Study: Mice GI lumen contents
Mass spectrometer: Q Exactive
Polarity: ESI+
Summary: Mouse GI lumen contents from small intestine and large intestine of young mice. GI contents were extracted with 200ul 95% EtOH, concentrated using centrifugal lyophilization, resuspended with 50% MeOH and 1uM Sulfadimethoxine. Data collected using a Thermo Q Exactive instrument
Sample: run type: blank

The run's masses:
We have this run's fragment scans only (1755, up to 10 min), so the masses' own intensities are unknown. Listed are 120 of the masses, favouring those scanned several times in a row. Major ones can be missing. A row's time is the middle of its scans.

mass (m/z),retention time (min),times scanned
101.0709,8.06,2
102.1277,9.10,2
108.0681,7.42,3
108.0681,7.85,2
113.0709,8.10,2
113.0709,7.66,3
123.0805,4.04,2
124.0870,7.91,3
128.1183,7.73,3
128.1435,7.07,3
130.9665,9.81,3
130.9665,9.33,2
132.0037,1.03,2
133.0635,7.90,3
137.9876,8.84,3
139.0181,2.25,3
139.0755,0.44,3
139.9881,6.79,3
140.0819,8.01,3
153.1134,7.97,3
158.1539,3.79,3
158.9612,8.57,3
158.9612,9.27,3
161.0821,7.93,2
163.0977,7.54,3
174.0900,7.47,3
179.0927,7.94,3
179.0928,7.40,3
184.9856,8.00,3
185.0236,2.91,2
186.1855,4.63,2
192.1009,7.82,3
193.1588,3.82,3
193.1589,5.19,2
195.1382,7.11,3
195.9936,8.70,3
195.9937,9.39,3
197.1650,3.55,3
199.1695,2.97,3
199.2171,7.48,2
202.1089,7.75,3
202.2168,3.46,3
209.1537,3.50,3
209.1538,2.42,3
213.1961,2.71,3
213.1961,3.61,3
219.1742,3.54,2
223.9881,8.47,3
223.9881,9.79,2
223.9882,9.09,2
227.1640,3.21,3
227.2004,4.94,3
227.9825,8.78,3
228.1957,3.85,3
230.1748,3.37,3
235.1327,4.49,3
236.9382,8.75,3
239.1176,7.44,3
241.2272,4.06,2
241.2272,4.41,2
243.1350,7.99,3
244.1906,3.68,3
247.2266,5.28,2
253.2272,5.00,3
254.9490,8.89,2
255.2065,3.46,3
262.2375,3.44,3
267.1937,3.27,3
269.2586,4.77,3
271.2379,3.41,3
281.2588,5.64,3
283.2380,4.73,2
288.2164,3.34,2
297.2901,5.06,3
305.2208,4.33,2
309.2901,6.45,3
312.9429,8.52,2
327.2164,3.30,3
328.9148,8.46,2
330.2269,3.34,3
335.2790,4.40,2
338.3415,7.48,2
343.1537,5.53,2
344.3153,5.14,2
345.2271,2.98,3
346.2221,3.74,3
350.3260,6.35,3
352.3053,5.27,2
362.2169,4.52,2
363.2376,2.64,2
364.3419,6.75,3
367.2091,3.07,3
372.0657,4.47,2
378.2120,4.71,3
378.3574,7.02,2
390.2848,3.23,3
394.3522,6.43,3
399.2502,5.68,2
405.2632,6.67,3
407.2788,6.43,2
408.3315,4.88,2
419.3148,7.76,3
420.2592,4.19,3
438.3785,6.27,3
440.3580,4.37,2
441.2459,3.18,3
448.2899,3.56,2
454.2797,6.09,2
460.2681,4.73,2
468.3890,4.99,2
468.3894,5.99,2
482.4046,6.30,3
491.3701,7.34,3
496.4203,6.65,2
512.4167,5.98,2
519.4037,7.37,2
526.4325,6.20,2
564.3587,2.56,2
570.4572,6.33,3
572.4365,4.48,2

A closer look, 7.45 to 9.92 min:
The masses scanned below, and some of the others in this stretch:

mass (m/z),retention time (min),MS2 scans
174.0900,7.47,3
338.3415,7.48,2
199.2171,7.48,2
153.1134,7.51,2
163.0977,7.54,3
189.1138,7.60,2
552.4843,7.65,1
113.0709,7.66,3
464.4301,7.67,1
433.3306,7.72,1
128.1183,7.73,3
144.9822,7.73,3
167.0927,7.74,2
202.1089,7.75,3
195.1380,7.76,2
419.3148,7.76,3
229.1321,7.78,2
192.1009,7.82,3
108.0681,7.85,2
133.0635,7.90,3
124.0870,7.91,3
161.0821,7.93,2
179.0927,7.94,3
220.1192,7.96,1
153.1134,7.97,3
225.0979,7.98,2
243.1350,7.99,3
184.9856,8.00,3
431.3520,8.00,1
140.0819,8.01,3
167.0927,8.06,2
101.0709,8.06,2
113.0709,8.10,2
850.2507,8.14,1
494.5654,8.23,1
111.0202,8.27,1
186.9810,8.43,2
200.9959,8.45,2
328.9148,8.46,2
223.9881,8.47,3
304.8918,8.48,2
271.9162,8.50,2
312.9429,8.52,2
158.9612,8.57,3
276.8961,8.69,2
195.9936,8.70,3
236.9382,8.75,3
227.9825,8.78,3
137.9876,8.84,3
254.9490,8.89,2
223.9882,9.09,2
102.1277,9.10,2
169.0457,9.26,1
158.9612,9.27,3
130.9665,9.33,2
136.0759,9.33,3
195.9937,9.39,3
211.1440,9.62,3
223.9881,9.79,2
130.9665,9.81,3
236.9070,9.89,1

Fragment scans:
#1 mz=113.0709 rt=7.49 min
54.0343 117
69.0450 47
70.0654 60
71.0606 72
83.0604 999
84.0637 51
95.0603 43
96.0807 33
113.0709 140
The ion is C5H9N2O+. Confidence 1.00.
Peaks: 54.0343 C3H4N+ (loss of C2H5NO); 69.0450 C3H5N2+ (loss of C2H4O); 70.0654 C4H8N+ (loss of HNCO); 71.0606 C3H7N2+ (loss of C2H2O); 83.0604 C4H7N2+ (loss of CH2O); 95.0603 C5H7N2+ (loss of H2O); 113.0709 C5H9N2O+ (precursor)

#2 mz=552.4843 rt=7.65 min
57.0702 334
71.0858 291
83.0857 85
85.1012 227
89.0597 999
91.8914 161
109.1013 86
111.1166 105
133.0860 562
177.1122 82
[M+NH4]+ of C30H62O7; a weak lead is CCCCCCCCCCCCCCCCCCOCCOCCOCCOCCOCCOCCO or something close to it. Confidence 0.60. Class: Organooxygen compounds.
Peaks: 57.0702 C4H9+; 71.0858 C5H11+; 83.0857 C6H11+; 85.1012 C6H13+; 109.1013 C8H13+; 111.1166 C8H15+

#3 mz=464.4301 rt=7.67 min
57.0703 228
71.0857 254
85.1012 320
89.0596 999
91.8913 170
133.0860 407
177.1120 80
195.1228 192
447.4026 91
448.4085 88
[M+NH4]+ of C26H54O5; a weak lead is 2-[2-[2-(2-octadecoxyethoxy)ethoxy]ethoxy]ethanol, CCCCCCCCCCCCCCCCCCOCCOCCOCCOCCO or something close to it. Confidence 0.65. Class: Organooxygen compounds.
Peaks: 57.0703 C4H9+; 71.0857 C5H11+; 85.1012 C6H13+; 195.1228 C8H19O5+

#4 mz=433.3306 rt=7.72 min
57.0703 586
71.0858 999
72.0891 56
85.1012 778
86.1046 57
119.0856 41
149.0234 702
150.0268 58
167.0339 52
Ion C27H45O4+, likely [M+H]+ of C27H44O4; structure open. Confidence 0.91.
Peaks: 57.0703 C4H9+; 71.0858 C5H11+; 85.1012 C6H13+; 119.0856 C9H11+; 149.0234 C8H5O3+; 167.0339 C8H7O4+
Ranked candidates for C27H44O4 [M+H]+: CC(C)CCCCCCCOC(=O)c1ccccc1C(=O)OCCCCCCC(C)C (14%); 2-O-decyl 1-O-nonyl benzene-1,2-dicarboxylate, CCCCCCCCCCOC(=O)c1ccccc1C(=O)OCCCCCCCCC (9%); none of these (77%)

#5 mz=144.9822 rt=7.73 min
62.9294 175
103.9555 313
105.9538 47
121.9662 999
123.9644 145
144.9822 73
Likely inorganic or metal-containing ion. Confidence 0.80.

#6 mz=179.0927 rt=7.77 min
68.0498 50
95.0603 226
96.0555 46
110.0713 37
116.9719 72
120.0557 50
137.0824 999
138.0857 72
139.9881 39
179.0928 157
Ion C8H11N4O+, likely [M+H]+ of C8H10N4O; structure open. Confidence 0.83.
Peaks: 68.0498 C4H6N+; 95.0603 C5H7N2+ (loss of C3H4N2O); 96.0555 C4H6N3+ (loss of C4H5NO); 120.0557 C6H6N3+ (loss of C2H5NO); 137.0824 C6H9N4+ (loss of C2H2O); 179.0928 C8H11N4O+ (precursor)

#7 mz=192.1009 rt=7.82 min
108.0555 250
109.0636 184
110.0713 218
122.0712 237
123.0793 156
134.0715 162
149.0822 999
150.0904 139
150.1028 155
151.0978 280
Precursor loses C2H2O to 150.0904. Low-mass fragments fit 151.0978 C7H11N4+, 150.1028 C8H12N3+, 149.0822 C7H9N4+, 134.0715 C7H8N3+, 122.0712 C6H8N3+.

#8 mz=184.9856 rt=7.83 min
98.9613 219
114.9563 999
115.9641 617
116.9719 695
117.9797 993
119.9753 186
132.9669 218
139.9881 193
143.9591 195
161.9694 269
Likely inorganic or metal-containing ion. Confidence 0.80.

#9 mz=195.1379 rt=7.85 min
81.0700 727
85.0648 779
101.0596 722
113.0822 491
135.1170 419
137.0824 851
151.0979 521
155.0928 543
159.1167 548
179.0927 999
Precursor loses 2 H2O to 159.1167, C2H4O2 to 135.1170. Low-mass fragments fit 135.1170 C10H15+, 101.0596 C5H9O2+, 85.0648 C5H9O+, 81.0700 C6H9+.

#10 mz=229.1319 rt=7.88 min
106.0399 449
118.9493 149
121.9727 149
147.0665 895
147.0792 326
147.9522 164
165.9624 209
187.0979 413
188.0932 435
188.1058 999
Not annotated.

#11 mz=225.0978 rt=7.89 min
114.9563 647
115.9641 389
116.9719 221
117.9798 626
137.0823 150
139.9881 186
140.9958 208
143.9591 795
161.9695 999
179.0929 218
Ion formula probably C9H13N4O3+. The call may need more than this one scan. Much of the strong signal is not assigned to this ion.

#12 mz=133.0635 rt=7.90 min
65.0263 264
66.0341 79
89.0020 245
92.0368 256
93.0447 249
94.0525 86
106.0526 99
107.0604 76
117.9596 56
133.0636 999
Precursor loses HCN to 106.0526. Low-mass fragments fit 93.0447 C5H5N2+, 66.0341 C4H4N+.

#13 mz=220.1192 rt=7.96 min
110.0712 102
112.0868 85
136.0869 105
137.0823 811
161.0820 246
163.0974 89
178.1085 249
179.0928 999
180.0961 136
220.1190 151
Ion formula probably C10H14N5O+. Confidence 0.64.
Peaks: 110.0712 C5H8N3+; 112.0868 C5H10N3+; 136.0869 C7H10N3+ (loss of C3H4N2O); 137.0823 C6H9N4+ (loss of C4H5NO); 161.0820 C8H9N4+ (loss of C2H5NO); 163.0974 C8H11N4+ (loss of C2H3NO); 178.1085 C8H12N5+ (loss of C2H2O); 179.0928 C8H11N4O+ (loss of C2H3N); 220.1190 C10H14N5O+ (precursor)

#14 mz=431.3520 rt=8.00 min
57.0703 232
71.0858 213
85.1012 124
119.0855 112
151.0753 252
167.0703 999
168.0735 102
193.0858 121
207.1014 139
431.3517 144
The ion is C28H47O3+. Confidence 0.99.
Peaks: 57.0703 C4H9+; 71.0858 C5H11+; 85.1012 C6H13+; 119.0855 C9H11+; 151.0753 C9H11O2+; 167.0703 C9H11O3+; 193.0858 C11H13O3+; 207.1014 C12H15O3+; 431.3517 C28H47O3+ (precursor)

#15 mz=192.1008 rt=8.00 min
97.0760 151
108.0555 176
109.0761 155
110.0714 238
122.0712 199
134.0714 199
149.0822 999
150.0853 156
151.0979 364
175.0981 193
Low-mass fragments fit 151.0979 C7H11N4+, 149.0822 C7H9N4+, 134.0714 C7H8N3+, 122.0712 C6H8N3+, 97.0760 C5H9N2+.

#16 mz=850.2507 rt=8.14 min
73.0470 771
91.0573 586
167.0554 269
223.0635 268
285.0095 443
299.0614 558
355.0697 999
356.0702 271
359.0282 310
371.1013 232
Likely siloxane background ion. Confidence 0.95.

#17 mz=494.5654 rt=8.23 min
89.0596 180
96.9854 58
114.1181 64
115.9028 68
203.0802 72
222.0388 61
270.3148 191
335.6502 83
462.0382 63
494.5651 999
The ion is C34H72N+.

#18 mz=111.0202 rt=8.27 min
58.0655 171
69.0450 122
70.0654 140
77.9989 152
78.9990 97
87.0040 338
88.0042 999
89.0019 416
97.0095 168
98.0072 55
No annotation.

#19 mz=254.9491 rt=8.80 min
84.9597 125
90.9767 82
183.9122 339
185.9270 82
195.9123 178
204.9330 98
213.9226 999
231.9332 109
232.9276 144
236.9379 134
Likely inorganic or metal-containing ion. Confidence 0.80.

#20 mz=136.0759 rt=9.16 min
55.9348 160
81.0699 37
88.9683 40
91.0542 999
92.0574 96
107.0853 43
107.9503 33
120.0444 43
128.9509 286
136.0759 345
Ion formula probably C8H10NO+. The call may need more than this one scan. Confidence 0.84.
Peaks: 91.0542 C7H7+ (loss of CH3NO); 120.0444 C7H6NO+ (loss of CH4); 136.0759 C8H10NO+ (precursor)

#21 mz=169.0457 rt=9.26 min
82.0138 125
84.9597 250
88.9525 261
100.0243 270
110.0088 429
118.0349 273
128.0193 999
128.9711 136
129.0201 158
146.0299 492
Not annotated.

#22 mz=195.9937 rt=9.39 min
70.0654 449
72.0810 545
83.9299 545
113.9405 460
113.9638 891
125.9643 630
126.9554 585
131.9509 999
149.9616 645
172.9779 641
Likely inorganic or metal-containing ion. Confidence 0.80.

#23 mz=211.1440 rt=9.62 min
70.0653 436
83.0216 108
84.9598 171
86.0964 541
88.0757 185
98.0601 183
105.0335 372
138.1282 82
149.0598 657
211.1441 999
The ion is C11H19N2O2+. Confidence 1.00.
Peaks: 70.0653 C4H8N+; 86.0964 C5H12N+; 88.0757 C4H10NO+; 98.0601 C5H8NO+; 105.0335 C7H5O+; 138.1282 C9H16N+ (loss of C2H3NO2); 211.1441 C11H19N2O2+ (precursor)

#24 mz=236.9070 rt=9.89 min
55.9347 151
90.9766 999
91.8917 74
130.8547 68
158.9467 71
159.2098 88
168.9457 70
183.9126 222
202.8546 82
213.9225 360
Likely inorganic or metal-containing ion. Confidence 0.80.

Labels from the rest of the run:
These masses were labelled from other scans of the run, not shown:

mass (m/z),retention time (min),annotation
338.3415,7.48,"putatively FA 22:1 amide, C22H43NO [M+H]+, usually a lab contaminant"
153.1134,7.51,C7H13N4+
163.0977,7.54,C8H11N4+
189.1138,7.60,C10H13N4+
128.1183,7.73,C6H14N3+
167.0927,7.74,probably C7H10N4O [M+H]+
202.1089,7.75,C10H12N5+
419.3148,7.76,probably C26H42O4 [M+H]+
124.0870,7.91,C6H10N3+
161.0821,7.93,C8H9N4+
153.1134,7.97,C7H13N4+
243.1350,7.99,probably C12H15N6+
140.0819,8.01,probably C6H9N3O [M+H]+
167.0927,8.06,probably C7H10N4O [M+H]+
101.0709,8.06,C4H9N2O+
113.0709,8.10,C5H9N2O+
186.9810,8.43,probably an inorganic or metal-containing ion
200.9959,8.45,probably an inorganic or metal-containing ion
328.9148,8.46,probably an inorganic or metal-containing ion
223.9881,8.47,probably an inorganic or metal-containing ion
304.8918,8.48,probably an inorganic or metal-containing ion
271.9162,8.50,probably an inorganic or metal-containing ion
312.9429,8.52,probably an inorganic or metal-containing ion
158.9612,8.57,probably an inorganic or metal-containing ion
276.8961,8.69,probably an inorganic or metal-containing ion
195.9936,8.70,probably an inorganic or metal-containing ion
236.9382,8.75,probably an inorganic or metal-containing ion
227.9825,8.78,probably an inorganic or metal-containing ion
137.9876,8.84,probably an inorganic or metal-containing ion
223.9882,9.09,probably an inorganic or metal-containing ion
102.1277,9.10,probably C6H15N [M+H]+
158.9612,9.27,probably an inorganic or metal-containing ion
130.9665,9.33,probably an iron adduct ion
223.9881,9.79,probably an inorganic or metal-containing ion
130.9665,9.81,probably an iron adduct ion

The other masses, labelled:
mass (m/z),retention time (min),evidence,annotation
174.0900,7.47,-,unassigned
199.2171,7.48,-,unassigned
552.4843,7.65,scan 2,"tentatively CCCCCCCCCCCCCCCCCCOCCOCCOCCOCCOCCOCCO or an isomer, C30H62O7 [M+NH4]+, usually a lab contaminant"
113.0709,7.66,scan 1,C5H9N2O+
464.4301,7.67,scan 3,"tentatively 2-[2-[2-(2-octadecoxyethoxy)ethoxy]ethoxy]ethanol or an isomer, C26H54O5 [M+NH4]+, usually a lab contaminant"
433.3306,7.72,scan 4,probably C27H44O4 [M+H]+
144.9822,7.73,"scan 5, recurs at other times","probably an inorganic or metal-containing ion (perhaps background, or a peak's tail)"
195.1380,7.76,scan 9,unassigned
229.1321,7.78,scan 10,unassigned
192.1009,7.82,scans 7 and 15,unassigned
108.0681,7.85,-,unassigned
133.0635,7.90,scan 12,unassigned
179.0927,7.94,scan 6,probably C8H10N4O [M+H]+
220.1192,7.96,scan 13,tentatively C10H14N5O+
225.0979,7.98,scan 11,tentatively C9H13N4O3+ (the spectrum may be mixed)
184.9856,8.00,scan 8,probably an inorganic or metal-containing ion
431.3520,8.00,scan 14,C28H47O3+
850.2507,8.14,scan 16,probably a siloxane background ion
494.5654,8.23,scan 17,probably C34H72N+
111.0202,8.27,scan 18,unassigned
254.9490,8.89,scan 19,probably an inorganic or metal-containing ion
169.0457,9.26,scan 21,unassigned
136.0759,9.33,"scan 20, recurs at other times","tentatively C8H10NO+ (perhaps background, or a peak's tail)"
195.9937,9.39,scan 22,probably an inorganic or metal-containing ion
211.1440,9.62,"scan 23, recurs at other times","C11H19N2O2+ (perhaps background, or a peak's tail)"
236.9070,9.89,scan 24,probably an inorganic or metal-containing ion